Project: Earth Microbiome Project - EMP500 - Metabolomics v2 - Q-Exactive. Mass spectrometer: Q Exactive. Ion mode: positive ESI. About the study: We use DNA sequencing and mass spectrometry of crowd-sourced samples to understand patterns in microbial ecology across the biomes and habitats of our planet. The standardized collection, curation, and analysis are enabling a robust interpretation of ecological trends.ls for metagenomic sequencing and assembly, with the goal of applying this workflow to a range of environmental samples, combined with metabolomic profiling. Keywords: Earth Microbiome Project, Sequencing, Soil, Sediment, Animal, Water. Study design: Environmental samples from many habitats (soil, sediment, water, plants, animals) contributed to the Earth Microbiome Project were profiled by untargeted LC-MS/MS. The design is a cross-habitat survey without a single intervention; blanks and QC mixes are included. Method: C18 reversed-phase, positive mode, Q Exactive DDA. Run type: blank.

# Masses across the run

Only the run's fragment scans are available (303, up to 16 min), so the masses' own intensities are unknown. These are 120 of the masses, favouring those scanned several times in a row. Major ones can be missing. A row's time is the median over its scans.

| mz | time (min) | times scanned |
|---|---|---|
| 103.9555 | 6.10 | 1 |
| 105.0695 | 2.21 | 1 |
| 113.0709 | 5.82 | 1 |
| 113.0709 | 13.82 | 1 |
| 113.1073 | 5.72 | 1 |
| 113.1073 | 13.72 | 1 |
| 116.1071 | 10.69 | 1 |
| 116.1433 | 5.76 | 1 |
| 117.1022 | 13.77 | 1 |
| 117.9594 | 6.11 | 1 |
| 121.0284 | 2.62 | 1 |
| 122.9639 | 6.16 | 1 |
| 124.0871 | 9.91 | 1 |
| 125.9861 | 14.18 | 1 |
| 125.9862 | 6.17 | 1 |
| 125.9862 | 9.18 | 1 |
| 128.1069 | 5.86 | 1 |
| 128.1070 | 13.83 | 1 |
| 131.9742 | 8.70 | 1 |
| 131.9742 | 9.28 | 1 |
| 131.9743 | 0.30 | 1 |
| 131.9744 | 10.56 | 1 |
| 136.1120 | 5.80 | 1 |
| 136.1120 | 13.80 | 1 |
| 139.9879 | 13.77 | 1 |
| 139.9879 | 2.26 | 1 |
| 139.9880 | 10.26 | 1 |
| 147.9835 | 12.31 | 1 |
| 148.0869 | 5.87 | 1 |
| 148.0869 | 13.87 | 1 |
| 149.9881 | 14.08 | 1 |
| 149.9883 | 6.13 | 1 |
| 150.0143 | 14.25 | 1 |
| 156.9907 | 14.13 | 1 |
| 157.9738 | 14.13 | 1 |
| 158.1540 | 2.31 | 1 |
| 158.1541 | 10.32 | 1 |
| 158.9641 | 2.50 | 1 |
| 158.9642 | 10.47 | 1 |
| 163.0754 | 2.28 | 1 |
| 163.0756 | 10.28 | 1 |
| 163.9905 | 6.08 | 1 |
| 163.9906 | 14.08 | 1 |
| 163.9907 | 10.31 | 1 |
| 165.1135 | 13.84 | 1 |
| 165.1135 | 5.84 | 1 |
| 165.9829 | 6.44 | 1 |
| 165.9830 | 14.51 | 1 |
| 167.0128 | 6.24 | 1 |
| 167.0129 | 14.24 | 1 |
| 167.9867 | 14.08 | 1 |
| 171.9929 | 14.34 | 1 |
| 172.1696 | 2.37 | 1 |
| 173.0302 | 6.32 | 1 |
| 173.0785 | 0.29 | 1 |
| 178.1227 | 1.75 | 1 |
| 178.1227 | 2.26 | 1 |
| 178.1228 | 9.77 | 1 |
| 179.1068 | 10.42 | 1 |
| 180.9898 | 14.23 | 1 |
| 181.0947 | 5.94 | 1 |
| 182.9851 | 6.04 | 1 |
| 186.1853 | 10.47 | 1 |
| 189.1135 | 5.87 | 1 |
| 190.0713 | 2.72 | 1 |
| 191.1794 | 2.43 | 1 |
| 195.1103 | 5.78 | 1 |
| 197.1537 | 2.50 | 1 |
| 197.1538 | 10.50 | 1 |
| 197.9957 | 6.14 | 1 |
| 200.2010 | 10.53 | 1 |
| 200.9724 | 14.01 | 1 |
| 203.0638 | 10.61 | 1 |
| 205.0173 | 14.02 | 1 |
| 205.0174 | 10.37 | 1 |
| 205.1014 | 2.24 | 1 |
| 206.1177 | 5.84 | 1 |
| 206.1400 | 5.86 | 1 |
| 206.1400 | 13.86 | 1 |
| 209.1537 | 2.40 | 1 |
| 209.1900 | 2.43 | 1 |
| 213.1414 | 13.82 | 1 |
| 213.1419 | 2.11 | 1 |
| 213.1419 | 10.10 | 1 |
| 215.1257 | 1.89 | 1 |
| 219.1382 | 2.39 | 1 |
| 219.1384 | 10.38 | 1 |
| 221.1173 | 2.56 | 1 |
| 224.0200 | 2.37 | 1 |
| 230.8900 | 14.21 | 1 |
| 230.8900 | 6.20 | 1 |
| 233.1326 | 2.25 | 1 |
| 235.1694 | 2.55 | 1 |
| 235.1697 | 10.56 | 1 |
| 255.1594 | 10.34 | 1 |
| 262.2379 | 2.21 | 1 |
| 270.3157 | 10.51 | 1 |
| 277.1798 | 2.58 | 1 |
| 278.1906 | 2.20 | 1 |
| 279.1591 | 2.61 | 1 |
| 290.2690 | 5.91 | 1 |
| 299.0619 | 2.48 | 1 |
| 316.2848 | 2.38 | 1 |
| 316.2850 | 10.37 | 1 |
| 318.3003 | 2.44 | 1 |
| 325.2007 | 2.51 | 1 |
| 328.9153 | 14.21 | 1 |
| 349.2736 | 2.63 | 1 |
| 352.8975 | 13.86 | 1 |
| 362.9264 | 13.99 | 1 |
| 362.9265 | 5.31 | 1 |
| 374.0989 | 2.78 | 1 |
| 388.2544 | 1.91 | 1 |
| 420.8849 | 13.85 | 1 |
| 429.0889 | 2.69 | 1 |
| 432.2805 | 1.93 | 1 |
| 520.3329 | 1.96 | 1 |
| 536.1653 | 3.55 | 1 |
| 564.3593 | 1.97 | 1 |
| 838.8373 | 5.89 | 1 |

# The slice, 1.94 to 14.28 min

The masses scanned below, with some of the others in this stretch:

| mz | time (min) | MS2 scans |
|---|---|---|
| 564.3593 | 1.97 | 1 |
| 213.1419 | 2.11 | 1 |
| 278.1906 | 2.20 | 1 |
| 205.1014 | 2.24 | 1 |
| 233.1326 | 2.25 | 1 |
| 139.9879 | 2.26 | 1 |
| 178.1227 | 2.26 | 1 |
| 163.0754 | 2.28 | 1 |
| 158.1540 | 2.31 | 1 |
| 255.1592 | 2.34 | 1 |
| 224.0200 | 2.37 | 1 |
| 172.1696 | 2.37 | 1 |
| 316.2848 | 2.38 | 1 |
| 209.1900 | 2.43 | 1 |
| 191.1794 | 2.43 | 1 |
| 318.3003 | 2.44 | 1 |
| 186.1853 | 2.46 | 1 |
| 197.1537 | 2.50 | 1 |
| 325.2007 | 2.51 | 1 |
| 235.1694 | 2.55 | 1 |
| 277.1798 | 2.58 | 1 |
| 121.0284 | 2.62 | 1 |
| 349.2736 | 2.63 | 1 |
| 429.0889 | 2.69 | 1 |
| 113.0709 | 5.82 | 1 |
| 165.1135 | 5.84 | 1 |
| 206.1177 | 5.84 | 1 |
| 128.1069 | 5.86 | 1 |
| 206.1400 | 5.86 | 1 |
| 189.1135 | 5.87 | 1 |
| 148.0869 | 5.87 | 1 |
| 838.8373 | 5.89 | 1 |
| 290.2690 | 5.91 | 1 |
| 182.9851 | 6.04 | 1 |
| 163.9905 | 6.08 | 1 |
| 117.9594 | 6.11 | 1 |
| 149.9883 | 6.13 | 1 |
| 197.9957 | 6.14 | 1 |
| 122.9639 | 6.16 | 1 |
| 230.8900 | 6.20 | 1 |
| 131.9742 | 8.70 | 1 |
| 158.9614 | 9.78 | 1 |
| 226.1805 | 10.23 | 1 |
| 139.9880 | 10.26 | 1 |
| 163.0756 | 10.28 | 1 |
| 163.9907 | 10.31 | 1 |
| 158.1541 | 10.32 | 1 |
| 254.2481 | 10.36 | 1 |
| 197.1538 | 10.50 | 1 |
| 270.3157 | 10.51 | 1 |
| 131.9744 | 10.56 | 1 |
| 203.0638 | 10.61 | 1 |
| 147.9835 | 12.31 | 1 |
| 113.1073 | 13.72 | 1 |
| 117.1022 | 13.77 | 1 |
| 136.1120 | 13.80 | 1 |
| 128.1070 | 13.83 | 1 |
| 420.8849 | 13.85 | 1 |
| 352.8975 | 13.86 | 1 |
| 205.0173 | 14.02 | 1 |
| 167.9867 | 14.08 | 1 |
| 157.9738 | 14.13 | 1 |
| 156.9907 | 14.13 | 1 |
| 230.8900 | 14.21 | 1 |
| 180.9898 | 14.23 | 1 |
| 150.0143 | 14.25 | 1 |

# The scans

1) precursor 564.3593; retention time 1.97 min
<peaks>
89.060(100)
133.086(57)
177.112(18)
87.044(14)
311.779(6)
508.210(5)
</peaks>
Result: Best structure, with high confidence: dodecaethylene glycol, OCCOCCOCCOCCOCCOCCOCCOCCOCCOCCOCCOCCO (C24H50O13, [M+NH4]+). Confidence 0.96. Class: Organooxygen compounds.
Fragment ions:
  87.044 = C4H7O2+
  89.060 = C4H9O2+
  133.086 = C6H13O3+
  177.112 = C8H17O4+
Structure candidates for C24H50O13 [M+NH4]+, most likely first:
  dodecaethylene glycol, OCCOCCOCCOCCOCCOCCOCCOCCOCCOCCOCCOCCO, p=0.96
  not listed, p=0.04

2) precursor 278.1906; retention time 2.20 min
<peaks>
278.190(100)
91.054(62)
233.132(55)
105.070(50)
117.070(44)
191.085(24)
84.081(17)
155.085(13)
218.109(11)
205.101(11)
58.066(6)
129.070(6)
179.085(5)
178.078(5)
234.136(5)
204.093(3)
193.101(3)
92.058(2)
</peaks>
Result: Putatively Amitriptyline (C20H23N, [M+H]+): c12ccccc1C(=CCCN(C)C)c1ccccc1CC2 Isomers are not excluded. Belongs to Benzenoids / Dibenzocycloheptenes.
Fragment ions:
  58.066 = C3H8N+ dimethyliminium
  84.081 = C5H10N+
  91.054 = C7H7+ benzyl/tropylium
  105.070 = C8H9+
  117.070 = C9H9+
  129.070 = C10H9+
  155.085 = C12H11+
  179.085 = C14H11+
  191.085 = C15H11+
  193.101 = C15H13+
  205.101 = C16H13+
  218.109 = C17H14+•
  233.132 = C18H17+
  278.190 = C20H24N+ precursor

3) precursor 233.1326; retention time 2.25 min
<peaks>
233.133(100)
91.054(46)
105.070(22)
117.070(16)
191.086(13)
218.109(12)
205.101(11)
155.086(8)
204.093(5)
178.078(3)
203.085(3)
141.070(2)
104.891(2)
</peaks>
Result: Composition C18H17+; not identified further. Confidence 1.00.
Fragment ions:
  91.054 = C7H7+
  105.070 = C8H9+
  117.070 = C9H9+
  141.070 = C11H9+
  155.086 = C12H11+
  191.086 = C15H11+
  203.085 = C16H11+
  204.093 = C16H12+•
  205.101 = C16H13+
  218.109 = C17H14+•
  233.133 = C18H17+ precursor

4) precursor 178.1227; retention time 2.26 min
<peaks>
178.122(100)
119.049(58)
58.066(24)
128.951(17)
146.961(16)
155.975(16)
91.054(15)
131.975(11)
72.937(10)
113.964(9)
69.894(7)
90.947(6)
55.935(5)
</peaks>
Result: Composition C11H16NO+; not identified further. Confidence 1.00.
Fragment ions:
  58.066 = C3H8N+
  91.054 = C7H7+
  119.049 = C8H7O+
  178.122 = C11H16NO+ precursor
Structure candidates for C11H16NO [M]+, most likely first:
  (2-formylphenyl)methyl-trimethylazanium, C[N+](C)(C)Cc1ccccc1C=O, p=0.16
  trimethyl(phenacyl)azanium, C[N+](C)(C)CC(=O)c1ccccc1, p=0.16
  (3-formylphenyl)methyl-trimethylazanium, C[N+](C)(C)Cc1cccc(C=O)c1, p=0.11
  (4-formylphenyl)methyl-trimethylazanium, C[N+](C)(C)Cc1ccc(C=O)cc1, p=0.07
  not listed, p=0.50

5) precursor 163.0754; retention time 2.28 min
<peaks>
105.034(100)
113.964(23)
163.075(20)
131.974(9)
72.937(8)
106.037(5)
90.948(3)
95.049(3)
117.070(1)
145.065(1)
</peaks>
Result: Composition C10H11O2+; not identified further. Confidence 0.92.
Fragment ions:
  105.034 = C7H5O+
  163.075 = C10H11O2+ precursor

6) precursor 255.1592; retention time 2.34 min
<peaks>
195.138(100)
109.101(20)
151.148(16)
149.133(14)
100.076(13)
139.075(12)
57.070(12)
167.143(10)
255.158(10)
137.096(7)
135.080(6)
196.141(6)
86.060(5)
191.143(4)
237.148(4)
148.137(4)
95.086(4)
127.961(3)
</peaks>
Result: Composition C14H23O4+; not identified further. Confidence 0.99.
Fragment ions:
  57.070 = C4H9+
  109.101 = C8H13+
  135.080 = C9H11O+
  137.096 = C9H13O+
  139.075 = C8H11O2+
  149.133 = C11H17+
  151.148 = C11H19+
  167.143 = C11H19O+
  191.143 = C13H19O+
  195.138 = C12H19O2+
  237.148 = C14H21O3+
  255.158 = C14H23O4+ precursor

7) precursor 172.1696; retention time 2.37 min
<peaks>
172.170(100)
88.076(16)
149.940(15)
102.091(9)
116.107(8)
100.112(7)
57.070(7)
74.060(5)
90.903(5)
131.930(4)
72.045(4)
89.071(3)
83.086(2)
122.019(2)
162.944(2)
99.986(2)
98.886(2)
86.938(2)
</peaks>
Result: Ion C10H22NO+, likely [M+H]+ of C10H21NO; structure open. Confidence 0.95.
Fragment ions:
  57.070 = C4H9+
  72.045 = C3H6NO+
  74.060 = C3H8NO+
  83.086 = C6H11+
  88.076 = C4H10NO+
  100.112 = C6H14N+
  102.091 = C5H12NO+
  116.107 = C6H14NO+
  172.170 = C10H22NO+ precursor
Structure candidates for C10H21NO [M+H]+, most likely first:
  Decanamide, CCCCCCCCCC(N)=O, p=0.18
  not listed, p=0.82

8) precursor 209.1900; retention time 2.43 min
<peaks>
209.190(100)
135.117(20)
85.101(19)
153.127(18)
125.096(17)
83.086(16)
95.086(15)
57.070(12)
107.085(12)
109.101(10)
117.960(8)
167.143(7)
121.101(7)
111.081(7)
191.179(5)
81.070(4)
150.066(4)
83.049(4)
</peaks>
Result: Composition C14H25O+; not identified further. Confidence 1.00.
Fragment ions:
  57.070 = C4H9+
  81.070 = C6H9+
  83.049 = C5H7O+
  83.086 = C6H11+
  85.101 = C6H13+
  95.086 = C7H11+
  107.085 = C8H11+
  109.101 = C8H13+
  111.081 = C7H11O+
  121.101 = C9H13+
  125.096 = C8H13O+
  135.117 = C10H15+
  153.127 = C10H17O+
  167.143 = C11H19O+
  191.179 = C14H23+
  209.190 = C14H25O+ precursor

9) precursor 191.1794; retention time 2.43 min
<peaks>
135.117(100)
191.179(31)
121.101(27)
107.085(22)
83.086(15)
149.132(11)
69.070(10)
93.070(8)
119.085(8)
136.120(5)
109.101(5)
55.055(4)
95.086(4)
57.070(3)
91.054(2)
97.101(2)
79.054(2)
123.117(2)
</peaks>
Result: Composition C14H23+; not identified further. Confidence 1.00.
Fragment ions:
  69.070 = C5H9+
  83.086 = C6H11+
  93.070 = C7H9+
  107.085 = C8H11+
  109.101 = C8H13+
  119.085 = C9H11+
  121.101 = C9H13+
  135.117 = C10H15+
  149.132 = C11H17+
  191.179 = C14H23+ precursor

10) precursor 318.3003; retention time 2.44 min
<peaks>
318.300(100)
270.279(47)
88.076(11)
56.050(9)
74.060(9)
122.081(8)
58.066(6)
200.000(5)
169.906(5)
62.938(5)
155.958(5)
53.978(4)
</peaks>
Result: Tentatively N,N-bis(2-hydroxyethyl)tetradecan-1-amine oxide, CCCCCCCCCCCCCC[N+]([O-])(CCO)CCO or a related isomer (C18H39NO3, [M+H]+). Confidence 0.65. Class: Organonitrogen compounds.
Fragment ions:
  56.050 = C3H6N+
  58.066 = C3H8N+
  74.060 = C3H8NO+
  88.076 = C4H10NO+
  122.081 = C4H12NO3+
  270.279 = C17H36NO+
  318.300 = C18H40NO3+ precursor

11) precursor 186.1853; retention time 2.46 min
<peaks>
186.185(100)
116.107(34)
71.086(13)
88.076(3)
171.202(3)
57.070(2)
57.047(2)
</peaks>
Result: Ion C11H24NO+, likely [M+H]+ of C11H23NO; structure open. Confidence 0.93.
Fragment ions:
  57.070 = C4H9+
  71.086 = C5H11+
  88.076 = C4H10NO+
  116.107 = C6H14NO+
  186.185 = C11H24NO+ precursor
Structure candidates for C11H23NO [M+H]+, most likely first:
  CCC(C)CNC(=O)C(C)C(C)C (in silico), p=0.12
  N-[(2S)-2-methylbutyl]hexanamide, CCCCCC(=O)NCC(C)CC, p=0.08
  3-methyl-N-(2-methylbutyl)pentanamide, CCC(C)CNC(=O)CC(C)CC, p=0.08
  N-pentylhexanamide, CCCCCNC(=O)CCCCC, p=0.07
  not listed, p=0.65

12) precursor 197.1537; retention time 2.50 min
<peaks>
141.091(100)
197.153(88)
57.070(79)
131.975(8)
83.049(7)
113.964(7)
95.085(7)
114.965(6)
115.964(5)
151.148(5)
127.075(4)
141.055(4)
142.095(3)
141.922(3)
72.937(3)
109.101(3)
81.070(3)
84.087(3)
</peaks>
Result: Ion C12H21O2+, likely [M+H]+ of C12H20O2; structure open. Confidence 0.96.
Fragment ions:
  57.070 = C4H9+
  83.049 = C5H7O+
  95.085 = C7H11+
  127.075 = C7H11O2+
  141.091 = C8H13O2+
  151.148 = C11H19+
  197.153 = C12H21O2+ precursor
Structure candidates for C12H20O2 [M+H]+, most likely first:
  2-tert-butyl-5,5-dimethylcyclohexane-1,3-dione, CC1(C)CC(=O)C(C(C)(C)C)C(=O)C1, p=0.27
  5,5-dimethyl-3-(2-methylpropoxy)cyclohex-2-en-1-one, CC(C)COC1=CC(=O)CC(C)(C)C1, p=0.06
  not listed, p=0.67

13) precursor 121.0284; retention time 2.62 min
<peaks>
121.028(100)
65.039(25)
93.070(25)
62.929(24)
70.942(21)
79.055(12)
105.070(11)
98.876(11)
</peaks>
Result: Composition C7H5O2+; not identified further.

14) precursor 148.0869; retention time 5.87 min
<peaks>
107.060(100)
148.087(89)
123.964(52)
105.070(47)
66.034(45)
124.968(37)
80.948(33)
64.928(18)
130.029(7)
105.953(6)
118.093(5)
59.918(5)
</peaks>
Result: Composition C8H10N3+; not identified further.

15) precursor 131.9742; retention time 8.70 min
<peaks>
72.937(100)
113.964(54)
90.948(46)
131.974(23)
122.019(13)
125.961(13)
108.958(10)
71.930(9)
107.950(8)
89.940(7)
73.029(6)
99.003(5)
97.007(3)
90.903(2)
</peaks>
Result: Reads as inorganic or metal-containing ion. Confidence 0.80.

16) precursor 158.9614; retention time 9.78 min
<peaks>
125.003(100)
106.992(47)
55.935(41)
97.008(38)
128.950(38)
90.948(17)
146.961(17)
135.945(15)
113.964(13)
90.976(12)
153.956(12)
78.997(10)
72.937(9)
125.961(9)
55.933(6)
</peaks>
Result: Reads as salt cluster ion. Confidence 0.80.

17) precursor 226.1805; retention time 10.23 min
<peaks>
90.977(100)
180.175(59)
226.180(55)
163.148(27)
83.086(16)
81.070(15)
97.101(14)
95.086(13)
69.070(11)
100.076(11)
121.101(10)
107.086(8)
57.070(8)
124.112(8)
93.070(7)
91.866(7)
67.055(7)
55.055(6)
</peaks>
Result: Best ion formula, uncertain: C13H24NO2+. Confidence 0.88.
Fragment ions:
  55.055 = C4H7+
  57.070 = C4H9+
  67.055 = C5H7+
  69.070 = C5H9+
  81.070 = C6H9+
  83.086 = C6H11+
  93.070 = C7H9+
  95.086 = C7H11+
  97.101 = C7H13+
  100.076 = C5H10NO+
  107.086 = C8H11+
  121.101 = C9H13+
  124.112 = C8H14N+
  163.148 = C12H19+
  180.175 = C12H22N+
  226.180 = C13H24NO2+ precursor

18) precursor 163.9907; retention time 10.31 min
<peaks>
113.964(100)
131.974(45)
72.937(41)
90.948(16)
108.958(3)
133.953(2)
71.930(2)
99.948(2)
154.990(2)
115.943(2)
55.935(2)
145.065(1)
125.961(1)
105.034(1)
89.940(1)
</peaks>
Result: Reads as inorganic or metal-containing ion. Confidence 0.80.

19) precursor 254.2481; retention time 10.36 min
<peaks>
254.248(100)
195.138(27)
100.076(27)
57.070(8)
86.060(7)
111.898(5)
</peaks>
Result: Best ion formula, uncertain: C16H32NO+. Confidence 0.87.
Fragment ions:
  57.070 = C4H9+
  86.060 = C4H8NO+
  100.076 = C5H10NO+
  254.248 = C16H32NO+ precursor

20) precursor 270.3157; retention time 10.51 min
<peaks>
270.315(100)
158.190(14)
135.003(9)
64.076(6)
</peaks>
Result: Composition C18H40N+; not identified further.

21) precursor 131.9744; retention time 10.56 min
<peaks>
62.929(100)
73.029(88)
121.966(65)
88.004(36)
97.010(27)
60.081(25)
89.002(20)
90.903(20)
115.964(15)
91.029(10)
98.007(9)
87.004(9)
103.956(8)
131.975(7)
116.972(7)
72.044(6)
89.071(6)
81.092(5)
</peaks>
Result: Unassigned.

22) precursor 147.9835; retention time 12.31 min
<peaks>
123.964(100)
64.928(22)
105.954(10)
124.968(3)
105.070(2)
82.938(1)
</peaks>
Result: Reads as inorganic or metal-containing ion. Confidence 0.80.

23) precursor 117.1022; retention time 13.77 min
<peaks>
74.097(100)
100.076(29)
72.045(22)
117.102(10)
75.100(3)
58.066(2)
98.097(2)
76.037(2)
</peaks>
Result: [M+H]+ of C5H12N2O, probably 1,1-diethylurea, CCN(CC)C(N)=O. Confidence 0.75. Class: Organic carbonic acids and derivatives.
Fragment ions:
  72.045 = C3H6NO+
  74.097 = C4H12N+
  100.076 = C5H10NO+
  117.102 = C5H13N2O+ precursor
Structure candidates for C5H12N2O [M+H]+, most likely first:
  1,1-diethylurea, CCN(CC)C(N)=O, p=0.75
  not listed, p=0.25

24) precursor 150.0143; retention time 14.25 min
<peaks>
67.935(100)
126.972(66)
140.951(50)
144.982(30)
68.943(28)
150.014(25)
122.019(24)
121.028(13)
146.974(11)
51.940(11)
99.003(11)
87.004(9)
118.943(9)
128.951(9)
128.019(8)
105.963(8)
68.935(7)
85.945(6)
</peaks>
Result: Reads as inorganic or metal-containing ion. Confidence 0.80.

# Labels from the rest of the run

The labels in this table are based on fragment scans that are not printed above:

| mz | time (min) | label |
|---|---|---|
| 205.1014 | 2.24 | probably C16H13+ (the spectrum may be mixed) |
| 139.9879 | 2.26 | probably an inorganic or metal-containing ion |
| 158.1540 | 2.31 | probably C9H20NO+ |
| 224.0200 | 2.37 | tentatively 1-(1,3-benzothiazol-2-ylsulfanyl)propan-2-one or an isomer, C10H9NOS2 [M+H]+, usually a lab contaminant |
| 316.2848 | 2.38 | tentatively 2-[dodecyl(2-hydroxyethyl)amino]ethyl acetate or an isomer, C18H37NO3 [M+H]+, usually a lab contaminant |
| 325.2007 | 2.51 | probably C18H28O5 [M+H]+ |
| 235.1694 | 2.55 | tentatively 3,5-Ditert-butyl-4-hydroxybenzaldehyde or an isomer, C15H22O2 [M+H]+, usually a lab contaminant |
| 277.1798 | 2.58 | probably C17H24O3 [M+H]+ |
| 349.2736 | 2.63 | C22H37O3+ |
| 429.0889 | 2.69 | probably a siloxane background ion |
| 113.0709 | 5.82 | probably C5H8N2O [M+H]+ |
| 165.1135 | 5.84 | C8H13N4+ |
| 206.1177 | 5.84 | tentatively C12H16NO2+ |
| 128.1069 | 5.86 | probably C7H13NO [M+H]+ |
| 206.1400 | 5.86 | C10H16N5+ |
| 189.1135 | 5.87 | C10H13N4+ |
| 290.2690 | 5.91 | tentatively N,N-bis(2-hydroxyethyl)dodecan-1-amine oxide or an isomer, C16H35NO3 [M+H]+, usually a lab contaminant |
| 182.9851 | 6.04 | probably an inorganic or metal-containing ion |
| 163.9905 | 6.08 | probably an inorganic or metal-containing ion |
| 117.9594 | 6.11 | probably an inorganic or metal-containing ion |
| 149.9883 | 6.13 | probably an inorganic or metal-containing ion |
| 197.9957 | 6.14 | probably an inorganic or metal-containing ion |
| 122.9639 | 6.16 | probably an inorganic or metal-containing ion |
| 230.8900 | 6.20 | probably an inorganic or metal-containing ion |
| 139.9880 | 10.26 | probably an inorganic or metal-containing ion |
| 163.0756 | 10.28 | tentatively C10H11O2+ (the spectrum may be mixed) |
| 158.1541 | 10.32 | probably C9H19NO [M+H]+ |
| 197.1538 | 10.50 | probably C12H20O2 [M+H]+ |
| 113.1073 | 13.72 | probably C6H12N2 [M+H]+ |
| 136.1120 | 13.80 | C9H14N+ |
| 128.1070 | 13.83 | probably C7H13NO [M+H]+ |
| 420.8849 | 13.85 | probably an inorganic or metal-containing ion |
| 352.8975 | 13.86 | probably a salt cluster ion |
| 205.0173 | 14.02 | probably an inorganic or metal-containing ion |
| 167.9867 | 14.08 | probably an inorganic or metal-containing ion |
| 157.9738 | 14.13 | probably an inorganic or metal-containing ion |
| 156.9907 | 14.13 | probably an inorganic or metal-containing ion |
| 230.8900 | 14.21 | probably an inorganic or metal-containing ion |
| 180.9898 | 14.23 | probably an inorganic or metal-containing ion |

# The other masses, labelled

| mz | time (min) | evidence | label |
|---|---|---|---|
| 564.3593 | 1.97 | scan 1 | dodecaethylene glycol, C24H50O13 [M+NH4]+, usually a lab contaminant |
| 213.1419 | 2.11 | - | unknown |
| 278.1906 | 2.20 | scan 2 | putatively Amitriptyline, C20H23N [M+H]+ |
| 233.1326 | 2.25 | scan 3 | C18H17+ |
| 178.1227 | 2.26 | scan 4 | C11H16NO+ |
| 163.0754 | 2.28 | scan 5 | C10H11O2+ |
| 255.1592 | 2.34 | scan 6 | C14H23O4+ |
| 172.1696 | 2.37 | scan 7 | probably C10H21NO [M+H]+ |
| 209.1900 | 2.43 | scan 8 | C14H25O+ |
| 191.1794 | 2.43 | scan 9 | C14H23+ |
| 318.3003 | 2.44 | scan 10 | tentatively N,N-bis(2-hydroxyethyl)tetradecan-1-amine oxide or an isomer, C18H39NO3 [M+H]+, usually a lab contaminant |
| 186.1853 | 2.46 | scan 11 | probably C11H23NO [M+H]+ |
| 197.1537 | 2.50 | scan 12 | probably C12H20O2 [M+H]+ |
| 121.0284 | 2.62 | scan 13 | probably C7H5O2+ |
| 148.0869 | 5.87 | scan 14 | probably C8H10N3+ |
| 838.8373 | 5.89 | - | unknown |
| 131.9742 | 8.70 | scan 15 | probably an inorganic or metal-containing ion |
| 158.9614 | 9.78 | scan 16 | probably a salt cluster ion |
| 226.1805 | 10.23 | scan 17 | tentatively C13H24NO2+ |
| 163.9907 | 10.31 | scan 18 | probably an inorganic or metal-containing ion |
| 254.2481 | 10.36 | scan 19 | tentatively C16H32NO+ |
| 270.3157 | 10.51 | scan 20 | probably C18H40N+ |
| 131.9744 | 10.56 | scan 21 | unknown |
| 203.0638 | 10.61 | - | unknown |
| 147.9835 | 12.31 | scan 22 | probably an inorganic or metal-containing ion |
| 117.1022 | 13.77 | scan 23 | likely 1,1-diethylurea, C5H12N2O [M+H]+, usually a lab contaminant |
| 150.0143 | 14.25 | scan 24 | probably an inorganic or metal-containing ion |